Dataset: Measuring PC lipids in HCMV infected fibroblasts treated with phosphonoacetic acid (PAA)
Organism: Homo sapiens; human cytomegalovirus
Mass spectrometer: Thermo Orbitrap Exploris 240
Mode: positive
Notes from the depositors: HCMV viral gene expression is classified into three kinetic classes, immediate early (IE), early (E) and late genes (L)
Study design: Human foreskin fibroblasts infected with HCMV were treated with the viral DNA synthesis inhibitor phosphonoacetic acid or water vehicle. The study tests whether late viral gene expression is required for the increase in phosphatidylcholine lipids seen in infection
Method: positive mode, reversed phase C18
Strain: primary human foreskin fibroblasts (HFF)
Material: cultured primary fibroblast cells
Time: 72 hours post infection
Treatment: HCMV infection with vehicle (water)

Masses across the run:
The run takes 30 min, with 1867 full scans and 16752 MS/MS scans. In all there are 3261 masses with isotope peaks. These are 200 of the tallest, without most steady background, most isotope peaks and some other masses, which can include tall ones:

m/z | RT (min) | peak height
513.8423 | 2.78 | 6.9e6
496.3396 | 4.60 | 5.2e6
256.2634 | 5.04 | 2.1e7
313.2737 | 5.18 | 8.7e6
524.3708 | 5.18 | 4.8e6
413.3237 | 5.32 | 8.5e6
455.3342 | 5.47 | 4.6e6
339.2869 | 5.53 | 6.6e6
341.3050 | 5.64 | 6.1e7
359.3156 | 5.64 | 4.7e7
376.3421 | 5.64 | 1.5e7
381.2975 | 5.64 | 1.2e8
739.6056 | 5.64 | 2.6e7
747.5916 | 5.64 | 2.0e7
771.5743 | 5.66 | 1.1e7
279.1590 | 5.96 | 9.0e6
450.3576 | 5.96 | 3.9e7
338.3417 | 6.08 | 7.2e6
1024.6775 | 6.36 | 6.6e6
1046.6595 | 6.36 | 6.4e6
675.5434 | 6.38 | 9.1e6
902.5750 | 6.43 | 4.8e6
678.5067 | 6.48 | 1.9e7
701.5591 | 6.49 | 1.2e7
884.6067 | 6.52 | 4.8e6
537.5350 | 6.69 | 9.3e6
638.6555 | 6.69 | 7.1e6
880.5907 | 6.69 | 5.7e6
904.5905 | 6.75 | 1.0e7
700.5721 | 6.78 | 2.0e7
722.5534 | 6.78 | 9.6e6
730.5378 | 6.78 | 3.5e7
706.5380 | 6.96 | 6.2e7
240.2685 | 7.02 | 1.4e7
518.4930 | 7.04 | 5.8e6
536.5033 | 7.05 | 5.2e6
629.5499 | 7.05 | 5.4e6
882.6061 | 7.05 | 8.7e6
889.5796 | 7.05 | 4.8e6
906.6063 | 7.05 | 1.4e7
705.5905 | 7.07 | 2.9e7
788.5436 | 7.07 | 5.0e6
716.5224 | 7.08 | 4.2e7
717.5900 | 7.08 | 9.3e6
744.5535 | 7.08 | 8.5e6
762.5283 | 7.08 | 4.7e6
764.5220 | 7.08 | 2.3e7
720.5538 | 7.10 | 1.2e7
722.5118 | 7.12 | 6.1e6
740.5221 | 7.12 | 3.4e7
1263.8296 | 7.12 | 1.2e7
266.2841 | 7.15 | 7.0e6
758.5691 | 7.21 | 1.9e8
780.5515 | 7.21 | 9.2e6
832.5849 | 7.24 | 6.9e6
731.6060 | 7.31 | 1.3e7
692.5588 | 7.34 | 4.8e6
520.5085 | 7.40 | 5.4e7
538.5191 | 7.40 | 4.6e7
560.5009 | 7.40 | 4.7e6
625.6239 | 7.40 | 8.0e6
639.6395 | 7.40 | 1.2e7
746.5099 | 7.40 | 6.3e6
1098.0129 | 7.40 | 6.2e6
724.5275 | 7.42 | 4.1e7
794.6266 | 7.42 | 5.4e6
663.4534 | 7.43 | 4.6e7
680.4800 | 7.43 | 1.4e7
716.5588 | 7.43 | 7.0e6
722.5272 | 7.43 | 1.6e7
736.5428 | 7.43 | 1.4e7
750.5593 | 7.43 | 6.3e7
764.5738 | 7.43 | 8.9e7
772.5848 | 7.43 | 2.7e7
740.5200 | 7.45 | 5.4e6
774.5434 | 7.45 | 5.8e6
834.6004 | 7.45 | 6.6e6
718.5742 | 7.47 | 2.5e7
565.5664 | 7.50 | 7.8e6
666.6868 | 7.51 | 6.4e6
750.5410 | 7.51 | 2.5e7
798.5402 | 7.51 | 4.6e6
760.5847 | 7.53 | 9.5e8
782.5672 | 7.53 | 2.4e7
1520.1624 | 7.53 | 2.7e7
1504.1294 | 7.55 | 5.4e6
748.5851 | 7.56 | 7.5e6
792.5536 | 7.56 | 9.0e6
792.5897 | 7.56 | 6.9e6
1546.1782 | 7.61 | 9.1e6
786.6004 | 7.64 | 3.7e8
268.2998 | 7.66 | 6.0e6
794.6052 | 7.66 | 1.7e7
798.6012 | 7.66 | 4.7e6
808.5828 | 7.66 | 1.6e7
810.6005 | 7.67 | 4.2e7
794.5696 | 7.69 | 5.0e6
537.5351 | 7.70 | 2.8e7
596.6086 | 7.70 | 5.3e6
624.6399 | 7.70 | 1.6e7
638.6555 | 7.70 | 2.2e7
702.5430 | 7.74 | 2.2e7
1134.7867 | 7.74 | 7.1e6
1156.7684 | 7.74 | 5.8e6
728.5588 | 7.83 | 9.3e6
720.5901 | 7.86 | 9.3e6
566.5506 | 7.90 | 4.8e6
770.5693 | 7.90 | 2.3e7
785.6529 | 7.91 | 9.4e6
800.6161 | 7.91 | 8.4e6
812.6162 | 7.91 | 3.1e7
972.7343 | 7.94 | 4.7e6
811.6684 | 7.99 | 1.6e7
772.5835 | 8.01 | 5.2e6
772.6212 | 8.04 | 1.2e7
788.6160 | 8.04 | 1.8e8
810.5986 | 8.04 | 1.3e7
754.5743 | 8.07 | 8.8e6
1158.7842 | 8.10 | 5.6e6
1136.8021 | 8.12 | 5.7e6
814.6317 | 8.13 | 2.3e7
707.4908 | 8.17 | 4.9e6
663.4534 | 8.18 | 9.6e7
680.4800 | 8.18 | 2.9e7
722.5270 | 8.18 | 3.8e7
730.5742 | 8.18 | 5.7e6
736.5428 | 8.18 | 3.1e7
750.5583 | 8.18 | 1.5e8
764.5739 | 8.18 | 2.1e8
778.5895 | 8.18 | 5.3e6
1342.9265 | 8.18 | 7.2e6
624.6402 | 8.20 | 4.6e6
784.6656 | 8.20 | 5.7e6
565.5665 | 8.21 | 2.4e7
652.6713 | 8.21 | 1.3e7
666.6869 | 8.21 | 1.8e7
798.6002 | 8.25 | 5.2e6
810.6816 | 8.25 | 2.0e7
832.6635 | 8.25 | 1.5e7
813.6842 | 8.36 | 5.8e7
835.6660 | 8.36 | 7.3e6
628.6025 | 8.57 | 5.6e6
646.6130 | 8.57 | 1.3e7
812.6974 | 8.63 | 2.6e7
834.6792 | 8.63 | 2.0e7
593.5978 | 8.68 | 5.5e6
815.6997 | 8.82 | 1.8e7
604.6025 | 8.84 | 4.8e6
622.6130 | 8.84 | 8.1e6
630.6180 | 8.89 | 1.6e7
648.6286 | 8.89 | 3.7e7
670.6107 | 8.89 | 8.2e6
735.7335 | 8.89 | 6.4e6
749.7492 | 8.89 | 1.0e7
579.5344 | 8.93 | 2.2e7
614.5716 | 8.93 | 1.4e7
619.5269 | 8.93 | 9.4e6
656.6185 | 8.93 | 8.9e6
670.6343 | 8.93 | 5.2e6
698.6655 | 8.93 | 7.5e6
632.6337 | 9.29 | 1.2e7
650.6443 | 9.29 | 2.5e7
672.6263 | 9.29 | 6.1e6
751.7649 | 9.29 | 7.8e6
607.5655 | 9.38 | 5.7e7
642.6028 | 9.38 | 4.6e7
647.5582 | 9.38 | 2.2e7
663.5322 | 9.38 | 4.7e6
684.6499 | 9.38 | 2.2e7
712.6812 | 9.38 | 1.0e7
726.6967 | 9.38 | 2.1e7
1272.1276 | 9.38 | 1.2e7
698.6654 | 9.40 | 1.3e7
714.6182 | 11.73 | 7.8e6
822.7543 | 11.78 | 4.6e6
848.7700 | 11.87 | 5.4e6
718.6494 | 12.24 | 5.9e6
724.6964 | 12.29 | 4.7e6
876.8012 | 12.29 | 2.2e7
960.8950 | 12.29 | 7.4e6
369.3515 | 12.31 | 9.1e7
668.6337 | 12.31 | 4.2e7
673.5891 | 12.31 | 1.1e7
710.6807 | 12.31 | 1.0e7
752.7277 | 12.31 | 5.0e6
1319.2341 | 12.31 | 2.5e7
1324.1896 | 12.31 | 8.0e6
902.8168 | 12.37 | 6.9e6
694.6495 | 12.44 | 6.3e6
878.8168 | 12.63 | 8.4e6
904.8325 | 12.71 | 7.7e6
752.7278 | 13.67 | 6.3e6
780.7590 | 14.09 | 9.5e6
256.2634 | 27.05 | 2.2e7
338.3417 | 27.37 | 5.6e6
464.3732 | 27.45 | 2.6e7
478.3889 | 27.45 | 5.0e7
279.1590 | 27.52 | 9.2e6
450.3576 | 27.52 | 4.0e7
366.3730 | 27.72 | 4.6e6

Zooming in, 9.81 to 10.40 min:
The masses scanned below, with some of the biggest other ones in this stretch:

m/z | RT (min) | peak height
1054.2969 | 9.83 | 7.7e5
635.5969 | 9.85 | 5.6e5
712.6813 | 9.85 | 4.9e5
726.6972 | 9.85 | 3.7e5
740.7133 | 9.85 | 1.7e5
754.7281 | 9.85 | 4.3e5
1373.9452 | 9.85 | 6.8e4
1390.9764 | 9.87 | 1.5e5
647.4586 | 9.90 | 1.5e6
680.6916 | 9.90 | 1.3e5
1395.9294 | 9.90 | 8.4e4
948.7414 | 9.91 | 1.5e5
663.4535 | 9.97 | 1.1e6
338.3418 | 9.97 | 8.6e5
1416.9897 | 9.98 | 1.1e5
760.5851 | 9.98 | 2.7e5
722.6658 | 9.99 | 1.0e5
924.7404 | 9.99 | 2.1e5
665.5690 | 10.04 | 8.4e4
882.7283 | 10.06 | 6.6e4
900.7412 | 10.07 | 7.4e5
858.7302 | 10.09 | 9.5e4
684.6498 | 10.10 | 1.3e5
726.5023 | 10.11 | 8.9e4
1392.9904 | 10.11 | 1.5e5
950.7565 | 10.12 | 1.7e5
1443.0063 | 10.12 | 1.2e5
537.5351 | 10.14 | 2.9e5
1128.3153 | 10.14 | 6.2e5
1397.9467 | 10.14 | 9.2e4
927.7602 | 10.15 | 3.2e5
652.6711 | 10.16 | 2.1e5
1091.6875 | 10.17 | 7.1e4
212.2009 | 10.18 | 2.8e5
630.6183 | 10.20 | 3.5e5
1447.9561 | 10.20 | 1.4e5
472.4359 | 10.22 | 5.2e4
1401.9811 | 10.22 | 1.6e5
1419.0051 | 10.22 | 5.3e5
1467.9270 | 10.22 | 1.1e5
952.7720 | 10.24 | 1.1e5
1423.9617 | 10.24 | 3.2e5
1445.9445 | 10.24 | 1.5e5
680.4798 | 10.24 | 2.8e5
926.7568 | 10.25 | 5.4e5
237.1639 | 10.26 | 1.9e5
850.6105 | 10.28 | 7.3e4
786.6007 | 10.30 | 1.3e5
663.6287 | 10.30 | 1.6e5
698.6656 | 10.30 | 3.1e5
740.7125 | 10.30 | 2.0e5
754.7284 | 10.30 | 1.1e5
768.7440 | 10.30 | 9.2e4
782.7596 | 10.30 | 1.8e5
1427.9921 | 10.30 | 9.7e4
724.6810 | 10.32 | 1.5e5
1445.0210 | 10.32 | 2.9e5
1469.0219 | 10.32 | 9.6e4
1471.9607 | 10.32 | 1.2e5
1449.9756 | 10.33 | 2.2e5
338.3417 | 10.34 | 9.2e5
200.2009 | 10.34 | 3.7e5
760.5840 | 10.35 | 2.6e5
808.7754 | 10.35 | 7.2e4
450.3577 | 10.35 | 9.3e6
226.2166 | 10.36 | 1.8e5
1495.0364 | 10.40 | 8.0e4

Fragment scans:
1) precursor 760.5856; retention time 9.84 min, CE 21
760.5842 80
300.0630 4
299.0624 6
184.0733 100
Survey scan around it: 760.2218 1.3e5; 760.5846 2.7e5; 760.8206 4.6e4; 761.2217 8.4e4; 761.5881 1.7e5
Level 3: PC 34:1 | C42H82NO8P | [M+H]+.
Fragment ions:
  760.5842: C42H83NO8P+ (precursor)
  184.0733: C5H15NO4P+

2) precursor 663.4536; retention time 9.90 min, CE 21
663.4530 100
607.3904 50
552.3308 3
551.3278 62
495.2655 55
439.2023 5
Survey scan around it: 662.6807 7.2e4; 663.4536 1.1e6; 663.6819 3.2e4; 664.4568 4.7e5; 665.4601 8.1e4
Tris(2,4-di-tert-butylphenyl)phosphate, C42H63O4P, [M+H]+, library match (level 2). SMILES CC(C)(C)c1ccc(OP(=O)(Oc2ccc(C(C)(C)C)cc2C(C)(C)C)Oc2ccc(C(C)(C)C)cc2C(C)(C)C)c(C(C)(C)C)c1. (Organic acids and derivatives / Organic phosphoric acids and derivatives).
Fragment ions:
  663.4530: C42H64O4P+ (precursor)
  607.3904: C38H56O4P+ (C4H8 lost)
  551.3278: C34H48O4P+
  495.2655: C30H40O4P+
  439.2023: C26H32O4P+

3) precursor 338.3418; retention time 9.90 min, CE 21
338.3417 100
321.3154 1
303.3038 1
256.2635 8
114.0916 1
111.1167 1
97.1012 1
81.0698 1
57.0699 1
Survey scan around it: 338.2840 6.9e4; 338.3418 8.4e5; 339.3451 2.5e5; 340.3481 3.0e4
Composition C22H44NO+; not identified further.
Fragment ions:
  338.3417: C22H44NO+ (precursor)
  321.3154: C22H41O+ (NH3 lost)
  303.3038: C22H39+ (H2O + NH3 lost)
  256.2635: C16H34NO+ (C6H10 lost)
  114.0916: C6H12NO+
  111.1167: C8H15+
  97.1012: C7H13+
  81.0698: C6H9+
  57.0699: C4H9+

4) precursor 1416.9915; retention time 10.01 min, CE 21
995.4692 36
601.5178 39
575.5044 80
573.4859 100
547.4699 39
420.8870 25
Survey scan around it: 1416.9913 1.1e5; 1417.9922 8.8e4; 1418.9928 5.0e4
Ion formula probably C77H144NO17P2+. Some main peaks are unassigned, so the spectrum may be mixed.

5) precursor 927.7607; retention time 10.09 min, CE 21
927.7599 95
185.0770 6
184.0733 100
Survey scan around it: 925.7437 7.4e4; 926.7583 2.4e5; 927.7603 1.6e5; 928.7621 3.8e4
A weak lead: PC 46:2, C54H104NO8P, [M+H]+. The selected precursor is its M+1 isotope peak.

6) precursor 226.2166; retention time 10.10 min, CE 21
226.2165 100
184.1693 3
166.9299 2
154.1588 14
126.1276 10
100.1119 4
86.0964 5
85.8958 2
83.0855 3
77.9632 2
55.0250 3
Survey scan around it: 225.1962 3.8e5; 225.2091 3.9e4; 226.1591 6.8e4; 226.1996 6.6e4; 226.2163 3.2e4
Composition C14H28NO+; not identified further.
Fragment ions:
  226.2165: C14H28NO+ (precursor)
  184.1693: C11H22NO+ (C3H6 lost)
  154.1588: C10H20N+ (C4H8O lost)
  126.1276: C8H16N+
  100.1119: C6H14N+
  86.0964: C5H12N+
  83.0855: C6H11+

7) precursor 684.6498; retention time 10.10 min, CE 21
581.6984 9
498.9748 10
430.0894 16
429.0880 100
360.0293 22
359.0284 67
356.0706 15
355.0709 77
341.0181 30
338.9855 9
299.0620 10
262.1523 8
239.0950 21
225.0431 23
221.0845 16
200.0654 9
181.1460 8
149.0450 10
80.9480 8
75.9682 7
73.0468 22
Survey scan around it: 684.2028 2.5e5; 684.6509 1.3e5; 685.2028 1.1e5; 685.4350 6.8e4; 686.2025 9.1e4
Ion formula probably C42H86NO5+. The call may need more than this one scan. Some main peaks are unassigned, so the spectrum may be mixed. The spectrum may be mixed.

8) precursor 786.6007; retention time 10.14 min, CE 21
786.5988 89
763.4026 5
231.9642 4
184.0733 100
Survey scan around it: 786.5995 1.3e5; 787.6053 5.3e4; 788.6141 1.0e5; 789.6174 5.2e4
Composition C44H85NO8P+; not identified further.
Fragment ions:
  786.5988: C44H85NO8P+ (precursor)
  184.0733: C5H15NO4P+

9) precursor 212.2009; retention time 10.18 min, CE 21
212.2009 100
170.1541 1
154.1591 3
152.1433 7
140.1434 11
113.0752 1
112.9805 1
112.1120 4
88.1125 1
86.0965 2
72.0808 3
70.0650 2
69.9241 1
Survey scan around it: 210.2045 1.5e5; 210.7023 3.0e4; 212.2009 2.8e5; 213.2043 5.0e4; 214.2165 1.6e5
Composition C13H26NO+; not identified further.
Fragment ions:
  212.2009: C13H26NO+ (precursor)
  170.1541: C10H20NO+ (C3H6 lost)
  154.1591: C10H20N+ (C3H6O lost)
  152.1433: C10H18N+ (C3H8O lost)
  140.1434: C9H18N+ (C4H8O lost)
  112.1120: C7H14N+
  88.1125: C5H14N+
  86.0965: C5H12N+
  72.0808: C4H10N+
  70.0650: C4H8N+

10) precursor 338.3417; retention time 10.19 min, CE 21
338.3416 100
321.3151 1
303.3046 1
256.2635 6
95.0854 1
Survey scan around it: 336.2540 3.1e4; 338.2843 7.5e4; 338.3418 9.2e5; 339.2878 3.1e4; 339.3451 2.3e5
Composition C22H44NO+; not identified further.
Structure candidates for C22H43NO [M+H]+, most likely first:
  N-cyclohexylhexadecanamide, CCCCCCCCCCCCCCCC(=O)NC1CCCCC1: 0.11
  other: 0.89
Fragment ions:
  338.3416: C22H44NO+ (precursor)
  321.3151: C22H41O+ (NH3 lost)
  303.3046: C22H39+ (H2O + NH3 lost)
  256.2635: C16H34NO+ (C6H10 lost)
  95.0854: C7H11+

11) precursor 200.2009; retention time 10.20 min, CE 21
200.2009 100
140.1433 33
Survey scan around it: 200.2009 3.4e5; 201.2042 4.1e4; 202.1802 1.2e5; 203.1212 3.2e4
Likely formula C12H25NO ([M+H]+, ion C12H26NO+).
Fragment ions:
  200.2009: C12H26NO+ (precursor)
  140.1433: C9H18N+ (C3H8O lost)

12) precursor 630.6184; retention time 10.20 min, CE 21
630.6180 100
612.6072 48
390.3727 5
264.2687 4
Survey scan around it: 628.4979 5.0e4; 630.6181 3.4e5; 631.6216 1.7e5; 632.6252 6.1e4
Composition C42H80NO2+; not identified further.
Fragment ions:
  630.6180: C42H80NO2+ (precursor)
  612.6072: C42H78NO+ (H2O lost)
  390.3727: C26H48NO+
  264.2687: C18H34N+

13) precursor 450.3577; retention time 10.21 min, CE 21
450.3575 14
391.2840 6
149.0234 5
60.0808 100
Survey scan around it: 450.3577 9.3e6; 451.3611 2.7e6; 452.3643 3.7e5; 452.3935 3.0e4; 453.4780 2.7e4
Composition C27H48NO4+; not identified further.
Fragment ions:
  450.3575: C27H48NO4+ (precursor)
  391.2840: C24H39O4+ (C3H9N lost)
  149.0234: C8H5O3+
  60.0808: C3H10N+

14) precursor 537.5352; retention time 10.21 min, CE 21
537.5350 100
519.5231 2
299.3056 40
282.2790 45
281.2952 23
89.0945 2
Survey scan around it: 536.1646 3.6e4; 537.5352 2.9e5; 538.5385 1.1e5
[M+H]+ of C34H68N2O2; probably N-[2-(hexadecanoylamino)ethyl]hexadecanamide, CCCCCCCCCCCCCCCC(=O)NCCNC(=O)CCCCCCCCCCCCCCC or a near isomer. Class: Fatty Acyls.
Fragment ions:
  537.5350: C34H69N2O2+ (precursor)
  299.3056: C18H39N2O+
  282.2790: C18H36NO+
  281.2952: C18H37N2+

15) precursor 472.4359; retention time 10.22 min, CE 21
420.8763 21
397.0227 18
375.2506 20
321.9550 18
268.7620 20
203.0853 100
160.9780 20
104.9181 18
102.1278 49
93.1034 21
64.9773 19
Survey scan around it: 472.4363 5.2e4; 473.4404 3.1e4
Ranked ion formulas (unconfirmed): C28H58NO4+, score 0.26.

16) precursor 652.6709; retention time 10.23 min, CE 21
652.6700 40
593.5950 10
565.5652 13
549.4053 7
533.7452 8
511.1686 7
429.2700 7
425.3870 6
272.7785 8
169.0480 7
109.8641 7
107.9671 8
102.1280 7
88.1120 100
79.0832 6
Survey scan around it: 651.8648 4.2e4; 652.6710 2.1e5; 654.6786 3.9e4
No annotation.

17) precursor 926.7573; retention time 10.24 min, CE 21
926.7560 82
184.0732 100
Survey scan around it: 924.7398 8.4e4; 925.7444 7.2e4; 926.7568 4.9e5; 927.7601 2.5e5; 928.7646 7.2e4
PC 46:2, C54H104NO8P, [M+H]+; phosphatidylcholine by its class-specific fragments. Sum composition; the individual chains are not resolved.
Fragment ions:
  926.7560: C54H105NO8P+ (precursor)
  184.0732: C5H15NO4P+

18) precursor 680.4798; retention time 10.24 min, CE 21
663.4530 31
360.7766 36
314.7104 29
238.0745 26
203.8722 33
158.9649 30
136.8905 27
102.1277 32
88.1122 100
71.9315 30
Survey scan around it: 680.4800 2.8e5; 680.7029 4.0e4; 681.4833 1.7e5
Composition C42H67NO4P+; not identified further. This ion alone may not settle the call.
Fragment ions:
  663.4530: C42H64O4P+ (NH3 lost)
  238.0745: C12H15O3P+•

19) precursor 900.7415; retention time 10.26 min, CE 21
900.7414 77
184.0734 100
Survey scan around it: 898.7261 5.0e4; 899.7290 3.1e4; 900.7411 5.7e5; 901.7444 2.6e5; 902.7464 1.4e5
[M+H]+ of PC 44:1, C52H102NO8P.
Fragment ions:
  900.7414: C52H103NO8P+ (precursor)
  184.0734: C5H15NO4P+

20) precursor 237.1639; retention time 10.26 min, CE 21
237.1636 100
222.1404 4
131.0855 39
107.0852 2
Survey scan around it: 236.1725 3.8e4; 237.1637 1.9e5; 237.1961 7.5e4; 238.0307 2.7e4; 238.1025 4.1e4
Composition C18H21+; not identified further.
Fragment ions:
  237.1636: C18H21+ (precursor)
  131.0855: C10H11+
  107.0852: C8H11+

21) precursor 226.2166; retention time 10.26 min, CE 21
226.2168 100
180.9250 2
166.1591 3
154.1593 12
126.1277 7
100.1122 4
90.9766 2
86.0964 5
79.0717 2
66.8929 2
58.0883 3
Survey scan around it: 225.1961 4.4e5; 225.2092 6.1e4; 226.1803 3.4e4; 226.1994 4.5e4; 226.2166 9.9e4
Composition C14H28NO+; not identified further.
Fragment ions:
  226.2168: C14H28NO+ (precursor)
  166.1591: C11H20N+ (C3H8O lost)
  154.1593: C10H20N+ (C4H8O lost)
  126.1277: C8H16N+
  100.1122: C6H14N+
  86.0964: C5H12N+

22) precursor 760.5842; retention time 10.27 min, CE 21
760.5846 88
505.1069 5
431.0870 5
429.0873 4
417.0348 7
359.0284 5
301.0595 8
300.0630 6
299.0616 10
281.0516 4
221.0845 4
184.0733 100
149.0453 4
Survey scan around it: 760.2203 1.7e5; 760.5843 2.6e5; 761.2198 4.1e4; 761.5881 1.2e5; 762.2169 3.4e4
Lipid: PC 34:1 (C42H82NO8P, [M+H]+).
Fragment ions:
  760.5846: C42H83NO8P+ (precursor)
  184.0733: C5H15NO4P+
  149.0453: C5H9O5+

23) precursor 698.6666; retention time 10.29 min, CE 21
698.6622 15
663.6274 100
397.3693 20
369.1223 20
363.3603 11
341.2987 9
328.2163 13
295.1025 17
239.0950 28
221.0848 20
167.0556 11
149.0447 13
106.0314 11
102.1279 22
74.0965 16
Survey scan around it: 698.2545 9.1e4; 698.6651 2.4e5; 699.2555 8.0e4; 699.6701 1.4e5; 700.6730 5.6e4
Composition C43H88NO5+; not identified further.

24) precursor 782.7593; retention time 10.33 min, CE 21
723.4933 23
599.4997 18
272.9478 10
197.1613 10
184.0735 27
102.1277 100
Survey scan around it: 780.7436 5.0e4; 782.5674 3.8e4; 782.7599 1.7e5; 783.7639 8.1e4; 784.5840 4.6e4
Ion formula probably C49H100NO5+.

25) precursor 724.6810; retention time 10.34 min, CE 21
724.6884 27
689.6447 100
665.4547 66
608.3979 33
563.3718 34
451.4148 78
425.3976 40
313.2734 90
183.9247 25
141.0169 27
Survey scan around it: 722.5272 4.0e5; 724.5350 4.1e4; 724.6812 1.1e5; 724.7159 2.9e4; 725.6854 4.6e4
Level 3: DG 42:1 | C45H86O5 | [M+NH4]+.
Fragment ions:
  724.6884: C45H90NO5+ (precursor)
  689.6447: C45H85O4+ (H2O + NH3 lost)
  451.4148: C29H55O3+
  425.3976: C27H53O3+
  313.2734: C19H37O3+

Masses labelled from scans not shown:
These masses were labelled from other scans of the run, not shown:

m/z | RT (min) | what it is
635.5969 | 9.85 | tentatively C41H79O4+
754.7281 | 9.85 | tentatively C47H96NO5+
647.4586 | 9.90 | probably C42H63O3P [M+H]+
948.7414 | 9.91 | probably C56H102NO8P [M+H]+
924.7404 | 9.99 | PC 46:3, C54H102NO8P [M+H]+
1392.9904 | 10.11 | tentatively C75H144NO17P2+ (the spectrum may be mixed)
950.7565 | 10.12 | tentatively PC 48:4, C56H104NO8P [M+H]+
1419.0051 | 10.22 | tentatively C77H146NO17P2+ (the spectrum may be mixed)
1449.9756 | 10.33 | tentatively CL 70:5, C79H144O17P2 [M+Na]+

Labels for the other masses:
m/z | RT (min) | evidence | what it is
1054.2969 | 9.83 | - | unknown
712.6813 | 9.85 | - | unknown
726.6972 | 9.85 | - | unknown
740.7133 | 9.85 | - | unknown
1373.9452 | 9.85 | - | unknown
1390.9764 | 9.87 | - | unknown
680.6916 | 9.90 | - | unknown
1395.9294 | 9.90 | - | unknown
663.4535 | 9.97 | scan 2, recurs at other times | putatively Tris(2,4-di-tert-butylphenyl)phosphate, C42H63O4P [M+H]+, usually a lab contaminant (perhaps background, or a peak's tail)
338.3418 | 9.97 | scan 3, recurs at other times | C22H44NO+ (perhaps background, or a peak's tail)
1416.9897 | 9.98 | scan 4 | tentatively C77H144NO17P2+ (the spectrum may be mixed)
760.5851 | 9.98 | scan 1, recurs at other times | PC 34:1, C42H82NO8P [M+H]+ (perhaps background, or a peak's tail)
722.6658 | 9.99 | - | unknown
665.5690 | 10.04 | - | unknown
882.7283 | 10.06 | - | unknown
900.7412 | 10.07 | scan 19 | PC 44:1, C52H102NO8P [M+H]+
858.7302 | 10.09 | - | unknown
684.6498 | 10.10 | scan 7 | tentatively C42H86NO5+ (the spectrum may be mixed)
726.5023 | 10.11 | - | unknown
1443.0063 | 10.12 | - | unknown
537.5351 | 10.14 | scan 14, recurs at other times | likely N-[2-(hexadecanoylamino)ethyl]hexadecanamide or an isomer, C34H68N2O2 [M+H]+, usually a lab contaminant (perhaps background, or a peak's tail)
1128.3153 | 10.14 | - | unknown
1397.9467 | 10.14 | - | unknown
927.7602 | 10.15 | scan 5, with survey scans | probably an isotope peak of 926.7568
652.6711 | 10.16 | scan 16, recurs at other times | unknown (perhaps background, or a peak's tail)
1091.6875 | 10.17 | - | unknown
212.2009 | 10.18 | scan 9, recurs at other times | C13H26NO+ (perhaps background, or a peak's tail)
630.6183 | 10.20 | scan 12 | C42H80NO2+
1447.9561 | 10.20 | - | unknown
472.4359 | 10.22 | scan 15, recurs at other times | unknown (perhaps background, or a peak's tail)
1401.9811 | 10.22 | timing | probably [M+H]+ of the molecule that gives 1419.0051 (tentatively C77H142O17P2)
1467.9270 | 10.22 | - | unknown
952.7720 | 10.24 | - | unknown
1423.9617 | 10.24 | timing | probably [M+Na]+ of the molecule that gives 1419.0051 (tentatively C77H142O17P2)
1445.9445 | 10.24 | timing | probably [M+2Na-H]+ of the molecule that gives 1419.0051 (tentatively C77H142O17P2)
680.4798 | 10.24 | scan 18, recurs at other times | probably C42H67NO4P+ (perhaps background, or a peak's tail)
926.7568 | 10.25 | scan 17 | PC 46:2, C54H104NO8P [M+H]+
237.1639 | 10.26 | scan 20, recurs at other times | C18H21+ (perhaps background, or a peak's tail)
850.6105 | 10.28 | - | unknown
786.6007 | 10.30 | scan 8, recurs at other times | C44H85NO8P+ (perhaps background, or a peak's tail)
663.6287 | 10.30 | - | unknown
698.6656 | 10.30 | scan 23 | probably C43H88NO5+
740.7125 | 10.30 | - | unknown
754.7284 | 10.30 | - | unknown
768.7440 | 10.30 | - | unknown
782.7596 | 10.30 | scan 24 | tentatively C49H100NO5+
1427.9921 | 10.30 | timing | probably [M+H]+ of the molecule that gives 1449.9756 (tentatively CL 70:5)
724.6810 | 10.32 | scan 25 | DG 42:1, C45H86O5 [M+NH4]+
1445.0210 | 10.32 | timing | probably [M+NH4]+ of the molecule that gives 1449.9756 (tentatively CL 70:5)
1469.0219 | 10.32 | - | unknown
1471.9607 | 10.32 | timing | probably [M+2Na-H]+ of the molecule that gives 1449.9756 (tentatively CL 70:5)
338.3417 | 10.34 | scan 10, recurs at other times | C22H44NO+ (perhaps background, or a peak's tail)
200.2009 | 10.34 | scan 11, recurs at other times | probably C12H25NO [M+H]+ (perhaps background, or a peak's tail)
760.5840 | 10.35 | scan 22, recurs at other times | PC 34:1, C42H82NO8P [M+H]+ (perhaps background, or a peak's tail)
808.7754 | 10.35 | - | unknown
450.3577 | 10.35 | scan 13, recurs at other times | C27H48NO4+ (perhaps background, or a peak's tail)
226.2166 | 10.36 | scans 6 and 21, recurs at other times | C14H28NO+ (perhaps background, or a peak's tail)
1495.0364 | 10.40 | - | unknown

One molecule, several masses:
- At 10.22 min, 4 masses probably come from one molecule, C77H142O17P2: 1419.0051 [M+NH4]+, 1401.9811 [M+H]+, 1423.9617 [M+Na]+ and 1445.9445 [M+2Na-H]+.
- At 10.33 min, 4 masses probably come from one molecule, tentatively CL 70:5 (C79H144O17P2): 1449.9756 [M+Na]+, 1427.9921 [M+H]+, 1445.0210 [M+NH4]+ and 1471.9607 [M+2Na-H]+.